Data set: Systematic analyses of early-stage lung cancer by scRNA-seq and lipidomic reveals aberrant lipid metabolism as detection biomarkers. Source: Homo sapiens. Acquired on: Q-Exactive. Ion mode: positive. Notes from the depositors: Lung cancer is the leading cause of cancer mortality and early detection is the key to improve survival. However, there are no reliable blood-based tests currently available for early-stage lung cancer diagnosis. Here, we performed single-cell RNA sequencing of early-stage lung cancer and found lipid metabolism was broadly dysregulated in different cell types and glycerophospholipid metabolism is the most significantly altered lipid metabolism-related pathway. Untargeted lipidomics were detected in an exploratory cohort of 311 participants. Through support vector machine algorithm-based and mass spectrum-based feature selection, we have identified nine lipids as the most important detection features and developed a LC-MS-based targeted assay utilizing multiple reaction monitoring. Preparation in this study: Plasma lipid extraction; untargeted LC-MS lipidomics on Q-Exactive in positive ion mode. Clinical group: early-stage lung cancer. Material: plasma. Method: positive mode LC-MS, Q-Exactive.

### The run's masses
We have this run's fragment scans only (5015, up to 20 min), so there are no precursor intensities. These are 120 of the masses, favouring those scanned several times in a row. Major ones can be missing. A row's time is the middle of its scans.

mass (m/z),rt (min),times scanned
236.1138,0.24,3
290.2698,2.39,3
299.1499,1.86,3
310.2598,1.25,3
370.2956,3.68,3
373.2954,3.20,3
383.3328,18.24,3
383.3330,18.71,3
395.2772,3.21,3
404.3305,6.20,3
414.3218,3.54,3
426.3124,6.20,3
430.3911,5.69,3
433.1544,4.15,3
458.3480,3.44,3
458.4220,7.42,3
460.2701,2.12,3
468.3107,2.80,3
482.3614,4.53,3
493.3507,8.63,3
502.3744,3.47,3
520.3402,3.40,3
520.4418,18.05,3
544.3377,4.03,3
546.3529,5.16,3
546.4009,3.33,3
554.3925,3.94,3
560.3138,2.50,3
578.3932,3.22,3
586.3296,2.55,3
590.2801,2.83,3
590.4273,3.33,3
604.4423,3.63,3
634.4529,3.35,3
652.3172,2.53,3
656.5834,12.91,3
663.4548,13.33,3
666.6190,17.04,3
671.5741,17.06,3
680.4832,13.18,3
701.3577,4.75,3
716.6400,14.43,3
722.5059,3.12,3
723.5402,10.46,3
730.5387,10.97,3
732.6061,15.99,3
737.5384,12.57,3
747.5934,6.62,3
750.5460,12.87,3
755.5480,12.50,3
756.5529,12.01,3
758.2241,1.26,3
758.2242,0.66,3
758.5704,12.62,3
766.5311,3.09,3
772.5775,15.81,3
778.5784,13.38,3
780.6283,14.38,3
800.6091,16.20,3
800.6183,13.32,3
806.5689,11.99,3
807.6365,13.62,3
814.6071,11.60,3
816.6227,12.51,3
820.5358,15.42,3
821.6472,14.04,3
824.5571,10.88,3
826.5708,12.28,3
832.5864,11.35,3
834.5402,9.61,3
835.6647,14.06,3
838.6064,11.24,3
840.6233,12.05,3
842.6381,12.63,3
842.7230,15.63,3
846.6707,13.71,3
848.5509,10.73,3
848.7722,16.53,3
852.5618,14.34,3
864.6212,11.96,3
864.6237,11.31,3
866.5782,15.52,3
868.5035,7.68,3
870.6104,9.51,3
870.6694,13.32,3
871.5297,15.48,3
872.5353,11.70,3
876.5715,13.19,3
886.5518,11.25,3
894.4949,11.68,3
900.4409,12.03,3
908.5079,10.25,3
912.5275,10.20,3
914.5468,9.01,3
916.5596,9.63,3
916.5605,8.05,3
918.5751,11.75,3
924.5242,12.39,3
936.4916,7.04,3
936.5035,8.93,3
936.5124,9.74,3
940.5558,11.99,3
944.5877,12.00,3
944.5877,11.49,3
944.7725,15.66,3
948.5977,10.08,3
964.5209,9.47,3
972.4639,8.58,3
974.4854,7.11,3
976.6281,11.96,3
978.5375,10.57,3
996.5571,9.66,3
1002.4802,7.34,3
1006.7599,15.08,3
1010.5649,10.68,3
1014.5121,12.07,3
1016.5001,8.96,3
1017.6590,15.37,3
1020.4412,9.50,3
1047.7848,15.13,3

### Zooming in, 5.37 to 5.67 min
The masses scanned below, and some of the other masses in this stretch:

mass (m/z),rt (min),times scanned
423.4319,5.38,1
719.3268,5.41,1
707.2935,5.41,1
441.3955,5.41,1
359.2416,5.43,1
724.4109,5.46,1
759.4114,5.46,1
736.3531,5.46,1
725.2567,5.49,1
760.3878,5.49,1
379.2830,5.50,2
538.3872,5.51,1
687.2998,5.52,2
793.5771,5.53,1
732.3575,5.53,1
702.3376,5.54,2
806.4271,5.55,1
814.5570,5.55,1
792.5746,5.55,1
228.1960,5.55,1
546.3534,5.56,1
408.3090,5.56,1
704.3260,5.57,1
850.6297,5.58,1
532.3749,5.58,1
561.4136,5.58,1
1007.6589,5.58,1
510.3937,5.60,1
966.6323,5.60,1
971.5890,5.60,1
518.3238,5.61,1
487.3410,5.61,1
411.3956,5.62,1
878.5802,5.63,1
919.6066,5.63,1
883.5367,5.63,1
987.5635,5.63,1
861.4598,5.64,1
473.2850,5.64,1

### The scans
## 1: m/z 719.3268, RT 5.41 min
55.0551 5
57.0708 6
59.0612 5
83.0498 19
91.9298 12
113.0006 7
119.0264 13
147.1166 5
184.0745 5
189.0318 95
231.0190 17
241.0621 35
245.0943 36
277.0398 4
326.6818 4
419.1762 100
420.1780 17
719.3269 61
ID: Small ions: 59.0612 C2H7N2+, 57.0708 C4H9+, 55.0551 C4H7+.

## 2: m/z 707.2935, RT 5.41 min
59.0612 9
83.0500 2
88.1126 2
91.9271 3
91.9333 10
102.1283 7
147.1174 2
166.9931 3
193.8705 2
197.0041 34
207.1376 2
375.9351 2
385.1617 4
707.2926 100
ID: Small ions: 147.1174 C11H15+, 102.1283 C6H16N+, 88.1126 C5H14N+, 59.0612 C2H7N2+.

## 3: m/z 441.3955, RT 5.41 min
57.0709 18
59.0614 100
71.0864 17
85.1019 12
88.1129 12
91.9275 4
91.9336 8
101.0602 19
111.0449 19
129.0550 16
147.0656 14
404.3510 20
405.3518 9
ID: Ion C27H53O4+, likely [M+H]+ of C27H52O4; structure open. Some main peaks are unassigned, so the spectrum may be mixed.

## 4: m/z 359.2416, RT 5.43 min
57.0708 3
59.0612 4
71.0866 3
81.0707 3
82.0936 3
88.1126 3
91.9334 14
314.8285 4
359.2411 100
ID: The ion is C17H36NaO6+. Another ion of the same compound would help confirm this.

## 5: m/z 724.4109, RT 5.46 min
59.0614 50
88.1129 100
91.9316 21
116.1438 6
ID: Small ions: 116.1438 C7H18N+, 88.1129 C5H14N+, 59.0614 C2H7N2+.

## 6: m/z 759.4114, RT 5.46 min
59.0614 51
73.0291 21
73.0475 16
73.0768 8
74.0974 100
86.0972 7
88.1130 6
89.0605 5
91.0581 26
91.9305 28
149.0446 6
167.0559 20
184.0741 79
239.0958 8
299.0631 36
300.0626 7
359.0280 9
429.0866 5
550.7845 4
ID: Small ions: 89.0605 C4H9O2+, 88.1130 C5H14N+, 86.0972 C5H12N+, 74.0974 C4H12N+, 73.0768 C3H9N2+, 73.0291 C3H5O2+, 59.0614 C2H7N2+.

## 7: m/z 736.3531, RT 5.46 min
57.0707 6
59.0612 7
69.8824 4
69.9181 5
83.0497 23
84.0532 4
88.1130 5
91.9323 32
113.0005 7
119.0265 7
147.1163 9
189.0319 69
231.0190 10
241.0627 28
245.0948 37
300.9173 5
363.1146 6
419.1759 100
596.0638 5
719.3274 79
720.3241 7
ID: Neutral losses: NH3 to 719.3274. Small ions: 88.1130 C5H14N+, 59.0612 C2H7N2+, 57.0707 C4H9+. Ranked ion formulas (unconfirmed): C36H51N5NaO10+, score 0.17.

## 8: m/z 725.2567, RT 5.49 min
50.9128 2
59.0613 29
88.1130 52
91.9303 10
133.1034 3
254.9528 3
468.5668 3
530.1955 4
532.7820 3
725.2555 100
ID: Small ions: 88.1130 C5H14N+, 59.0613 C2H7N2+.

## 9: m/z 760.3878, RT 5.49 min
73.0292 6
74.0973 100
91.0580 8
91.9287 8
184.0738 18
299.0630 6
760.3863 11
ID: Small ions: 74.0973 C4H12N+, 73.0292 C3H5O2+.

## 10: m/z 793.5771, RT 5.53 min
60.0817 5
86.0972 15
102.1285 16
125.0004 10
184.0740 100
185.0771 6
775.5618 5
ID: Small ions: 102.1285 C6H16N+, 86.0972 C5H12N+, 60.0817 C3H10N+.

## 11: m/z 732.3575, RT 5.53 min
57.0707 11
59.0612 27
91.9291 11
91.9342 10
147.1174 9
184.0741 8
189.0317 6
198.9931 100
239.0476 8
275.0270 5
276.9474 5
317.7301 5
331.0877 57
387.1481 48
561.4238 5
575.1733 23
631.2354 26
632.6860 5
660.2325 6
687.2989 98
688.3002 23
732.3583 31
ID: Small ions: 147.1174 C11H15+, 59.0612 C2H7N2+, 57.0707 C4H9+.

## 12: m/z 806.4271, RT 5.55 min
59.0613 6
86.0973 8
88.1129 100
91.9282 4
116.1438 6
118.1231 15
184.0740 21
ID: Small ions: 118.1231 C6H16NO+, 116.1438 C7H18N+, 88.1129 C5H14N+, 86.0973 C5H12N+, 59.0613 C2H7N2+.

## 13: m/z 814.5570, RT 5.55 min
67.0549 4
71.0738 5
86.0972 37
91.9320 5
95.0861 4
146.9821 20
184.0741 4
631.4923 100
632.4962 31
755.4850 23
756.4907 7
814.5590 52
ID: Probably PC 34:1;O2, C42H82NO10P, as [M+Na]+. Confidence 0.79.
Peak formulas, by exact mass:
  67.0549 = C5H7+
  86.0972 = C5H12N+
  95.0861 = C7H11+
  146.9821 = C2H5NaO4P+
  755.4850 = C39H73NaO10P+ loss of C3H9N
  814.5590 = precursor

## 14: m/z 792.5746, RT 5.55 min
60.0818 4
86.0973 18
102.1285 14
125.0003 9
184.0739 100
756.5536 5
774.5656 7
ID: Appears at about the same time as scan 13, and the two masses fit one molecule, C42H82NO10P, as [M+Na]+ there and [M+H]+ here. [M+H]+ of PC 34:1;O2, C42H82NO10P. Confidence 0.94.
Peak formulas, by exact mass:
  60.0818 = C3H10N+
  86.0973 = C5H12N+
  102.1285 = C6H16N+
  125.0003 = C2H6O4P+
  756.5536 = C42H79NO8P+ loss of 2 H2O
  774.5656 = C42H81NO9P+ loss of H2O

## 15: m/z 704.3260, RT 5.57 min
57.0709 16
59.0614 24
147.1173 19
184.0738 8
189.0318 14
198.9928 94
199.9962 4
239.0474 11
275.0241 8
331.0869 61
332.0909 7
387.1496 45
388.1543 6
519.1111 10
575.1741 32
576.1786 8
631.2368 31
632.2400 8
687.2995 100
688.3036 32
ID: Neutral losses: NH3 to 687.2995. Small ions: 147.1173 C11H15+, 59.0614 C2H7N2+, 57.0709 C4H9+.

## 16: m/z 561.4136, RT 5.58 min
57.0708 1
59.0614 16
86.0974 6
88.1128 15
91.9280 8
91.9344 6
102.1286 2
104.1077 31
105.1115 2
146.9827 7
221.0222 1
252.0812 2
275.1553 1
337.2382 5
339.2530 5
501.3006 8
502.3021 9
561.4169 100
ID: Small ions: 104.1077 C5H14NO+, 102.1286 C6H16N+, 88.1128 C5H14N+, 86.0974 C5H12N+, 59.0614 C2H7N2+.

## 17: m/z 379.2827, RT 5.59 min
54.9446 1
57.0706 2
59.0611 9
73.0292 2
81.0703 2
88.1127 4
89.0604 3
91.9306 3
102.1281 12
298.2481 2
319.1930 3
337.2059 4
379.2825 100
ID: Small ions: 102.1281 C6H16N+, 89.0604 C4H9O2+, 88.1127 C5H14N+, 81.0703 C6H9+, 73.0292 C3H5O2+, 59.0611 C2H7N2+, 57.0706 C4H9+.

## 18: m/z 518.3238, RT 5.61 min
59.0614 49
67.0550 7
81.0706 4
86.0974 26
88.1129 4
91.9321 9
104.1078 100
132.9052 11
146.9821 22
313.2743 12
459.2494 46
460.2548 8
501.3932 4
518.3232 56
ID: A weak lead: LPC 16:0, C24H50NO7P, [M+Na]+. Confidence 0.69.
Peak formulas, by exact mass:
  67.0550 = C5H7+
  81.0706 = C6H9+
  86.0974 = C5H12N+
  88.1129 = C5H14N+
  104.1078 = C5H14NO+
  146.9821 = C2H5NaO4P+
  313.2743 = C19H37O3+
  459.2494 = C21H41NaO7P+ loss of C3H9N
  518.3232 = precursor

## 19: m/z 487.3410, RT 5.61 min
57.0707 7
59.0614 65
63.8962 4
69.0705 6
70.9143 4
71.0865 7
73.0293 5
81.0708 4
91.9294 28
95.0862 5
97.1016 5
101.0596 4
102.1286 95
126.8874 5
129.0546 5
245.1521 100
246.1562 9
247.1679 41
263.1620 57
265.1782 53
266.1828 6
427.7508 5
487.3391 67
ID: Small ions: 102.1286 C6H16N+, 71.0865 C5H11+, 69.0705 C5H9+, 59.0614 C2H7N2+, 57.0707 C4H9+.

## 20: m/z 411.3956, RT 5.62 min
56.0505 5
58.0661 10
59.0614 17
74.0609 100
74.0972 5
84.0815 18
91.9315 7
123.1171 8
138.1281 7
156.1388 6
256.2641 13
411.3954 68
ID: Ion C25H51N2O2+, likely [M+H]+ of C25H50N2O2; structure open. Confidence 0.82.
Possible structures for C25H50N2O2 [M+H]+ (probability):
  CCCCCCCCCCCCCCCC(=O)NC1CC(C)(C)N(O)C(C)(C)C1, p=50%
  CCCCCCCCCCCC(=O)N(CCCC)C1CC(C)(C)N(O)C(C)(C)C1, p=7%
  none of these, p=43%
Peak formulas, by exact mass:
  56.0505 = C3H6N+
  58.0661 = C3H8N+
  59.0614 = C2H7N2+
  74.0609 = C3H8NO+
  74.0972 = C4H12N+
  84.0815 = C5H10N+
  123.1171 = C9H15+
  138.1281 = C9H16N+
  156.1388 = C9H18NO+
  256.2641 = C16H34NO+
  411.3954 = precursor

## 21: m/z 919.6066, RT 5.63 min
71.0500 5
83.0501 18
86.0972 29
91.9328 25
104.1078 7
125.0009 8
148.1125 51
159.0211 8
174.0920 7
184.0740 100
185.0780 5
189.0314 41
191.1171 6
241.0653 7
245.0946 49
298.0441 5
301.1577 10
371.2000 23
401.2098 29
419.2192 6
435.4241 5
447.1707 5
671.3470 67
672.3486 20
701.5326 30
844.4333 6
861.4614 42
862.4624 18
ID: Small ions: 104.1078 C5H14NO+, 86.0972 C5H12N+.

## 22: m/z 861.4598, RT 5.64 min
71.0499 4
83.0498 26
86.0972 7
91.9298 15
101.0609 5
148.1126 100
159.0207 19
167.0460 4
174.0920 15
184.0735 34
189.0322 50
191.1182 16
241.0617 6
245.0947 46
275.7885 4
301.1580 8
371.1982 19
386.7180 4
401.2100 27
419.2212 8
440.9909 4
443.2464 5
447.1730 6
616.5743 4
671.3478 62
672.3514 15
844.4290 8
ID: Small ions: 148.1126 C10H14N+, 86.0972 C5H12N+.

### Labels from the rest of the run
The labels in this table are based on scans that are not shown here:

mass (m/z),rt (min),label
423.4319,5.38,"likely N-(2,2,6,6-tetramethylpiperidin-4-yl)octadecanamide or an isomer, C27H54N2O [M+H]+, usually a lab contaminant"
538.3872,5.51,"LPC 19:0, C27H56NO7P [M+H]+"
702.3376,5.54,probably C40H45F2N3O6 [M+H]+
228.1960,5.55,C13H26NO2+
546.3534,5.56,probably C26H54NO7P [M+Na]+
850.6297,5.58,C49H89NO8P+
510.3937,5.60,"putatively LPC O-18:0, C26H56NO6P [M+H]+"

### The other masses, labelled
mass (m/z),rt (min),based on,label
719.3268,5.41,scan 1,unknown
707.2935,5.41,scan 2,unknown
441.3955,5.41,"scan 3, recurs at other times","probably C27H52O4 [M+H]+ (the spectrum may be mixed) (perhaps background, or a peak's tail)"
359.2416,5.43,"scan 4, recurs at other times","probably C17H36NaO6+ (perhaps background, or a peak's tail)"
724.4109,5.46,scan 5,unknown
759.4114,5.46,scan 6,unknown
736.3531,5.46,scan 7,unknown
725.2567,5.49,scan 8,unknown
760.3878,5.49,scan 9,unknown
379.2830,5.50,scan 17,unknown
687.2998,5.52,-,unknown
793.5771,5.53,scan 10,unknown
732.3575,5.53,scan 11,unknown
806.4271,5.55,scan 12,unknown
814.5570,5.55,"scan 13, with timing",probably [M+Na]+ of the molecule that gives 792.5746 (PC 34:1;O2)
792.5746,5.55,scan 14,"PC 34:1;O2, C42H82NO10P [M+H]+"
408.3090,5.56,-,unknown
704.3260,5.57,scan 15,unknown
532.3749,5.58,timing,probably [M+Na]+ of the molecule that gives 510.3937 (putatively LPC O-18:0)
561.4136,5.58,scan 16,unknown
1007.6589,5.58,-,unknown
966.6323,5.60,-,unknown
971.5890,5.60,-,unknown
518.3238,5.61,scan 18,"tentatively LPC 16:0, C24H50NO7P [M+Na]+"
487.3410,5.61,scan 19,unknown
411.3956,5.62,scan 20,probably C25H50N2O2 [M+H]+
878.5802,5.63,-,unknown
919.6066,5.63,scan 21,unknown
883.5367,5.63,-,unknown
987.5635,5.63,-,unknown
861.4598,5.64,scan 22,unknown
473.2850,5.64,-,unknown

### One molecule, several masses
- At 5.55 min, 2 masses probably come from one molecule, PC 34:1;O2 (C42H82NO10P): 792.5746 [M+H]+ and 814.5570 [M+Na]+.
- At 5.60 min, 2 masses probably come from one molecule, putatively LPC O-18:0 (C26H56NO6P): 510.3937 [M+H]+ and 532.3749 [M+Na]+.